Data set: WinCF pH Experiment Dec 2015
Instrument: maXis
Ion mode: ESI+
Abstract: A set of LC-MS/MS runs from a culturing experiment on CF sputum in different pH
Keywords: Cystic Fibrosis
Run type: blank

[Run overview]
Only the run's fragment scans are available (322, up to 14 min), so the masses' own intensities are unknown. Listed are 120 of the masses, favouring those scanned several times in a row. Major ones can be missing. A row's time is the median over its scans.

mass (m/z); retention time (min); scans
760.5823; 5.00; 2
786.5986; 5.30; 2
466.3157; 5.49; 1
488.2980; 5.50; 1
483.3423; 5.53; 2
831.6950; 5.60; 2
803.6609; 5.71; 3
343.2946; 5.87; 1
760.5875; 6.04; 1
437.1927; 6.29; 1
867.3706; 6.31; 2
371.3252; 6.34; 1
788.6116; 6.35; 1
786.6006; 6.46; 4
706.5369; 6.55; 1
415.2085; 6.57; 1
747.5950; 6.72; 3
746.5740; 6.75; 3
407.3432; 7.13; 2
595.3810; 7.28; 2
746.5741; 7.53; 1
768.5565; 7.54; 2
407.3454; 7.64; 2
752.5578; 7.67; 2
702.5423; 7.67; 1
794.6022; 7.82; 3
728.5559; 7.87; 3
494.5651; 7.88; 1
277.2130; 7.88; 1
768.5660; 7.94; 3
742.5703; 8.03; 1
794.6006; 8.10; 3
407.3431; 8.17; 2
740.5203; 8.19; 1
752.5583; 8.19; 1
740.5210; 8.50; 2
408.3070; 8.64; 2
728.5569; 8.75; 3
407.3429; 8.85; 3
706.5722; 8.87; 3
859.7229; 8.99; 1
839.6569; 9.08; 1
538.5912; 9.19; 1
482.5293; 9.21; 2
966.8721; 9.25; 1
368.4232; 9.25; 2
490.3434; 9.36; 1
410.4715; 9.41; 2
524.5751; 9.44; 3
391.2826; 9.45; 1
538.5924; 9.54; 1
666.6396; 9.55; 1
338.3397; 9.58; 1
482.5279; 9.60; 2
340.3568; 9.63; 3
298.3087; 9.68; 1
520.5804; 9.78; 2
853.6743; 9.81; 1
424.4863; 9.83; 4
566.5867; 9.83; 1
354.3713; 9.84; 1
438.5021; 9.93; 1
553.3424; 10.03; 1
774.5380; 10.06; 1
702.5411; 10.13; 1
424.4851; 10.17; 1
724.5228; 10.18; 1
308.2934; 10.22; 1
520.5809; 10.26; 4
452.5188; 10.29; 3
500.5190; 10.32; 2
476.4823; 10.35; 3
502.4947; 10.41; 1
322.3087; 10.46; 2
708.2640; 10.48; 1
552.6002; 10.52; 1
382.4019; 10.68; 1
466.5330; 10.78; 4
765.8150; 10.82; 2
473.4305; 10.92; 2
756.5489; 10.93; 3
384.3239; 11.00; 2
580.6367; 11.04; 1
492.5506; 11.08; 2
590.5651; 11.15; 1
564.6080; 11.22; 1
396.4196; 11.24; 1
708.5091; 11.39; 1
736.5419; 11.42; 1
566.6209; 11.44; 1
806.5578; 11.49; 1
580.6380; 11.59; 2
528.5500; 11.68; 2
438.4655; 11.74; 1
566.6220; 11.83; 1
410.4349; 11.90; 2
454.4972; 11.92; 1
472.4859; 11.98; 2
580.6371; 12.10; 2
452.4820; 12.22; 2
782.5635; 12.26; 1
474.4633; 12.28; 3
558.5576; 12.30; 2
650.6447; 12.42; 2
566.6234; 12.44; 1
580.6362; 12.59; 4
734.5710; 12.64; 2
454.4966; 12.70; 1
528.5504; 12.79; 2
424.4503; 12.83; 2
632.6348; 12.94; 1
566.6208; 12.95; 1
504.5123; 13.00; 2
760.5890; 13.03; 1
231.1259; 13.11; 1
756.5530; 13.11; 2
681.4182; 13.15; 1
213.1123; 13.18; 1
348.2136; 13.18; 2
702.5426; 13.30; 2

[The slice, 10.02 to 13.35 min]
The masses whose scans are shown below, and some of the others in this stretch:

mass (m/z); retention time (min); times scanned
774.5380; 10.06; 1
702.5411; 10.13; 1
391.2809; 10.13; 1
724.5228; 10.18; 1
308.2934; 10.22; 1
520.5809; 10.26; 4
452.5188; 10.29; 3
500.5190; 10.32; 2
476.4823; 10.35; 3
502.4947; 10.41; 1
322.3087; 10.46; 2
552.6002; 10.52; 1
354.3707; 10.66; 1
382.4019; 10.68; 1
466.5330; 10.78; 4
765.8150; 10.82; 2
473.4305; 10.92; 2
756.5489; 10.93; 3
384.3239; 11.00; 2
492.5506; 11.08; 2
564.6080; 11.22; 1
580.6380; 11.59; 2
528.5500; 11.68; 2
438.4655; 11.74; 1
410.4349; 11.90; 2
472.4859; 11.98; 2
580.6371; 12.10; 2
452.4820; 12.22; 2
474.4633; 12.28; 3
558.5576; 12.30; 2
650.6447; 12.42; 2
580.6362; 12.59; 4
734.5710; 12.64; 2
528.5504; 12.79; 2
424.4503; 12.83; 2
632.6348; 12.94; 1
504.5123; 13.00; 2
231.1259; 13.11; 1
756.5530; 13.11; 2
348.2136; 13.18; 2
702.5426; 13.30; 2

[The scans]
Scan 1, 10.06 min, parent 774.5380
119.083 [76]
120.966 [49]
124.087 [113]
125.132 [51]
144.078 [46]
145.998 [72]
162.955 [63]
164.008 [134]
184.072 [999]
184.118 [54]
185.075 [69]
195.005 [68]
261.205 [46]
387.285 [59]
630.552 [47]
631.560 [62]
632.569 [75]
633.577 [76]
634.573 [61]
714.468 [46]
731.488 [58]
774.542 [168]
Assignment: Ion formula probably C45H77NO7P+. (p = 0.79). Class: Glycerophospholipids.
Annotated peaks: m/z 125.132 C9H17+; m/z 145.998 C4H5NO3P+; m/z 195.005 C5H8O6P+; m/z 261.205 C14H29O4+; m/z 387.285 C25H39O3+; m/z 774.542 C45H77NO7P+ precursor

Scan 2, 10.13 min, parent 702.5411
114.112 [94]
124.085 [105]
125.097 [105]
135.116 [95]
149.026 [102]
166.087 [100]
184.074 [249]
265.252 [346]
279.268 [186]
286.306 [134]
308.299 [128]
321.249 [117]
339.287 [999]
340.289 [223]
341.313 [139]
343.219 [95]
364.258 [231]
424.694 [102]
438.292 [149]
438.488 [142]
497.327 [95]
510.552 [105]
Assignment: Ion formula probably C39H77NO7P+. (p = 0.80). Class: Glycerophospholipids.
Annotated peaks: m/z 125.097 C8H13O+; m/z 135.116 C10H15+; m/z 265.252 C18H33O+; m/z 279.268 C19H35O+; m/z 339.287 C21H39O3+; m/z 364.258 C18H39NO4P+

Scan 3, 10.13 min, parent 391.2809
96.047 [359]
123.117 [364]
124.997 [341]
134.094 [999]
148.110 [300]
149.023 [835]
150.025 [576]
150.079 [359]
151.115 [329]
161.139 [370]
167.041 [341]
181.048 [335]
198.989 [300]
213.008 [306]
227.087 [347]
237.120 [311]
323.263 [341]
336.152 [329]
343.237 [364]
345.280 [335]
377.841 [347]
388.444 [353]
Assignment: Ion formula probably C24H39O4+. Some main peaks are unassigned, so the spectrum may be mixed.

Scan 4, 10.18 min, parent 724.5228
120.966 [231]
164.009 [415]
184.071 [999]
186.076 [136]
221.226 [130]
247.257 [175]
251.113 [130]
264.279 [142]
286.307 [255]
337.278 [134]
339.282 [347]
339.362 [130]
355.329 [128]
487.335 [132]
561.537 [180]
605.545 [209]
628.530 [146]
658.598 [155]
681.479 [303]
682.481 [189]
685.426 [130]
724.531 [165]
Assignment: Ion formula probably C39H76NNaO7P+. Another ion of the same compound would help confirm this. (p = 0.77).
Annotated peaks: m/z 221.226 C16H29+; m/z 339.362 C23H47O+; m/z 605.545 C37H74NaO4+ loss of C2H2NO3P; m/z 628.530 C38H71NNaO4+ loss of CH5O3P; m/z 681.479 C37H71NaO7P+ loss of C2H5N; m/z 682.481 C36H70NNaO7P+ loss of C3H6

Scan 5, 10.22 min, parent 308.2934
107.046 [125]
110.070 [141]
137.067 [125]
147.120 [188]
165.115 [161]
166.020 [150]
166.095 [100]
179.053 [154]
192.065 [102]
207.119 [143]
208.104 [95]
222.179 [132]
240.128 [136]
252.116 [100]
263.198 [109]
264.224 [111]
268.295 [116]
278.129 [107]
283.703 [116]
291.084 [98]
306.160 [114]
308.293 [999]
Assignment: Ion formula probably C20H38NO+. A better scan would help confirm this. Some main peaks are unassigned, so the spectrum may be mixed.

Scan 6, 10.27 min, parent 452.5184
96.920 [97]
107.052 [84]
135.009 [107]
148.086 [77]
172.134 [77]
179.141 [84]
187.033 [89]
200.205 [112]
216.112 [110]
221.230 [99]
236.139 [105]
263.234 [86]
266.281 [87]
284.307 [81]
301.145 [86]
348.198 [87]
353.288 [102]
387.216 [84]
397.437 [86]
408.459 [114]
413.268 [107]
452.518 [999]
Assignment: Ion formula probably C31H66N+. A better scan would help confirm this.

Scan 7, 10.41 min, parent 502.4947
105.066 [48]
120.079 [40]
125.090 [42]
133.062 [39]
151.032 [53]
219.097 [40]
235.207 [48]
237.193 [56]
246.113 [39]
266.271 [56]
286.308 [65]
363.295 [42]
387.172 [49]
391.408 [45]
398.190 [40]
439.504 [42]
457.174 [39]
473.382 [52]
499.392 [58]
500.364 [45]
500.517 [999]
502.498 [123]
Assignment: Ion formula probably C32H65NNaO+. Another ion of the same compound would help confirm this. Some main peaks are unassigned, so the spectrum may be mixed.

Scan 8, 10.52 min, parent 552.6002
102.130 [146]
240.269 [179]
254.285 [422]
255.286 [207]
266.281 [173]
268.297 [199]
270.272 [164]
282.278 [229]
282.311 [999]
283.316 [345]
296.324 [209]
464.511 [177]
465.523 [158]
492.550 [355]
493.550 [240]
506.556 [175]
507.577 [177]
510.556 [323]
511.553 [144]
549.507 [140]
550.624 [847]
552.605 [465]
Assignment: Neutral losses: C3H6 to 510.556, CH3NO to 507.577.

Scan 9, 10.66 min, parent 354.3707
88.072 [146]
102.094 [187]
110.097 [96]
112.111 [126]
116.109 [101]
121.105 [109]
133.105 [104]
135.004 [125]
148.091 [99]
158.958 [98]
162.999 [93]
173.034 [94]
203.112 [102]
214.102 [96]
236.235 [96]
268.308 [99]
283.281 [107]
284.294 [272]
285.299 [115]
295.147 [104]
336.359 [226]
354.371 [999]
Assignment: Ion formula probably C23H48NO+.

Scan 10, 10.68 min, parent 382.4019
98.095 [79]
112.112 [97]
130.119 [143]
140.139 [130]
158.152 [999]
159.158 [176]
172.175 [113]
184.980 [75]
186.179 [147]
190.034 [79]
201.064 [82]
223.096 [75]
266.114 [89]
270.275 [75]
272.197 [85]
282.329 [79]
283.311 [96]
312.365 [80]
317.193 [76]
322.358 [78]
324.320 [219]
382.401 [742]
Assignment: Ion formula probably C25H52NO+. (p = 0.77).
Annotated peaks: m/z 98.095 C6H12N+; m/z 112.112 C7H14N+; m/z 158.152 C9H20NO+; m/z 382.401 C25H52NO+ precursor

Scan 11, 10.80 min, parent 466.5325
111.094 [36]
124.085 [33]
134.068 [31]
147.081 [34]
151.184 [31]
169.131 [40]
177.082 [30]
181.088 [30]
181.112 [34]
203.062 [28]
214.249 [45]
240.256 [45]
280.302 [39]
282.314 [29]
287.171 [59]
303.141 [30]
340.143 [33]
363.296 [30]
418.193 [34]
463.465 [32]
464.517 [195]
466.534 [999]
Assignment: Ion formula probably C32H68N+.

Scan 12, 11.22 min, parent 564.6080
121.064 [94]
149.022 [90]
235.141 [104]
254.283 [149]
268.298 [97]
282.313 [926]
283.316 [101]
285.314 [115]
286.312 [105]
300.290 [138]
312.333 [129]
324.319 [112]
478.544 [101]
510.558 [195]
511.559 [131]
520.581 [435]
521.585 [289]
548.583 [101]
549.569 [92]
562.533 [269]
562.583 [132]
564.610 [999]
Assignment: Candidate ion formulas, none certain: C38H78NO+ 0.24.

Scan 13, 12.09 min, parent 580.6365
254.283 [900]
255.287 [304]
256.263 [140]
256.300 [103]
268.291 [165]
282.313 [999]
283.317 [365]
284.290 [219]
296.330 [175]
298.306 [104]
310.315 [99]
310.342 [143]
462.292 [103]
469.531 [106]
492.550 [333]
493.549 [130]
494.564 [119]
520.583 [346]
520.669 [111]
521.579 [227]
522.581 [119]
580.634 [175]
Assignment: Ion formula probably C39H82NO+. (p = 0.75).
Annotated peaks: m/z 254.283 C17H36N+; m/z 256.263 C16H34NO+; m/z 256.300 C17H38N+; m/z 282.313 C19H40N+; m/z 296.330 C20H42N+; m/z 492.550 C34H70N+ loss of C5H12O; m/z 494.564 C34H72N+ loss of C5H10O; m/z 520.583 C36H74N+ loss of C3H8O; m/z 580.634 C39H82NO+ precursor

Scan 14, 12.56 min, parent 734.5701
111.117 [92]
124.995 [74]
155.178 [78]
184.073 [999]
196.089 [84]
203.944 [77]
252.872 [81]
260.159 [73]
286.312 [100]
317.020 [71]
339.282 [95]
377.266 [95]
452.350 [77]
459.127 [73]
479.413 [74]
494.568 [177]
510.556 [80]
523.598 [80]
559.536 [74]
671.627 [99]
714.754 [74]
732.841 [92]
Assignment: Ion formula probably C40H81NO8P+. (p = 0.66). Class: Glycerophospholipids.
Annotated peaks: m/z 111.117 C8H15+; m/z 155.178 C11H23+; m/z 377.266 C23H37O4+; m/z 452.350 C23H51NO5P+; m/z 510.556 C34H72NO+

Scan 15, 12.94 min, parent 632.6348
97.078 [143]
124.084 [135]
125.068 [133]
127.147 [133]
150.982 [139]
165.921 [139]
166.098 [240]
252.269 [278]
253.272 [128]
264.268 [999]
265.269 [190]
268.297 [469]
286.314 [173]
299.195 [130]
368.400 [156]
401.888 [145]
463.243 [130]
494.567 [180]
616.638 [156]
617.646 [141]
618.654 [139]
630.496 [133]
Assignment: Ion formula probably C42H82NO2+. A better scan would help confirm this.

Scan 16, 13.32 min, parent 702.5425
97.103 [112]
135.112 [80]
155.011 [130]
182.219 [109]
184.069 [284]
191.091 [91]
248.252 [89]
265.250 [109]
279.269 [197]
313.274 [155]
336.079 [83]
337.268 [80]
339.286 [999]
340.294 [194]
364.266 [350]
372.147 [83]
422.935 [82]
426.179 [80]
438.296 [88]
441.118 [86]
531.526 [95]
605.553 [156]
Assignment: C39H77NO7P+; most likely C39H73O7P as [M+NH4]+. No structure assigned. (p = 0.74). Class: Glycerophospholipids.
Annotated peaks: m/z 265.250 C18H33O+; m/z 279.269 C19H35O+; m/z 313.274 C19H37O3+; m/z 339.286 C21H39O3+; m/z 438.296 C21H45NO6P+

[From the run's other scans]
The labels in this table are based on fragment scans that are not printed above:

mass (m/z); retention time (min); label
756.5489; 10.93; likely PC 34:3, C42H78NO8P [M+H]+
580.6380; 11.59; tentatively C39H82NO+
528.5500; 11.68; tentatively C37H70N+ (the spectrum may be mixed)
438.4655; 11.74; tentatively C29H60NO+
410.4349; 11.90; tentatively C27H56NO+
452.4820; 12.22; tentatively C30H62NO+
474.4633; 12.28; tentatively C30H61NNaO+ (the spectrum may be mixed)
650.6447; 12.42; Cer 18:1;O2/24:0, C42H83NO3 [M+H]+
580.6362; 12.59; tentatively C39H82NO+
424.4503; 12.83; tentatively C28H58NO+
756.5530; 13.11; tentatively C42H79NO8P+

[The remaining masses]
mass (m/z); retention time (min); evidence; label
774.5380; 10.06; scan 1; tentatively C45H77NO7P+
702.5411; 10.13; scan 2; tentatively C39H77NO7P+
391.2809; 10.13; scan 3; tentatively C24H39O4+ (the spectrum may be mixed)
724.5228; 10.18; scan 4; tentatively C39H76NNaO7P+
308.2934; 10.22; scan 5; tentatively C20H38NO+ (the spectrum may be mixed)
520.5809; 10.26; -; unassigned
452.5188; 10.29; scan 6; tentatively C31H66N+
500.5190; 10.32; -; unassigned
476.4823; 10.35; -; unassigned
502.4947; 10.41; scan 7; tentatively C32H65NNaO+ (the spectrum may be mixed)
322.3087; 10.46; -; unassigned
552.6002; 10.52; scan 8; unassigned
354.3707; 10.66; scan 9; tentatively C23H48NO+
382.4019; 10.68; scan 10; tentatively C25H52NO+
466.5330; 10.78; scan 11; tentatively C32H68N+
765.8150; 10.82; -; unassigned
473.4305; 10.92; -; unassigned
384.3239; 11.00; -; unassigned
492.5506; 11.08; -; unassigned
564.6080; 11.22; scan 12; unassigned
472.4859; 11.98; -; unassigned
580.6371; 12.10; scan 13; tentatively C39H82NO+
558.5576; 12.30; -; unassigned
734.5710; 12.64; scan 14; tentatively C40H81NO8P+
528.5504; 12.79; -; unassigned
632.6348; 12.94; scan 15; tentatively C42H82NO2+
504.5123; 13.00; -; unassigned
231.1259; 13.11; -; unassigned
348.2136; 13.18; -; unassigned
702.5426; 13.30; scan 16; probably C39H73O7P [M+NH4]+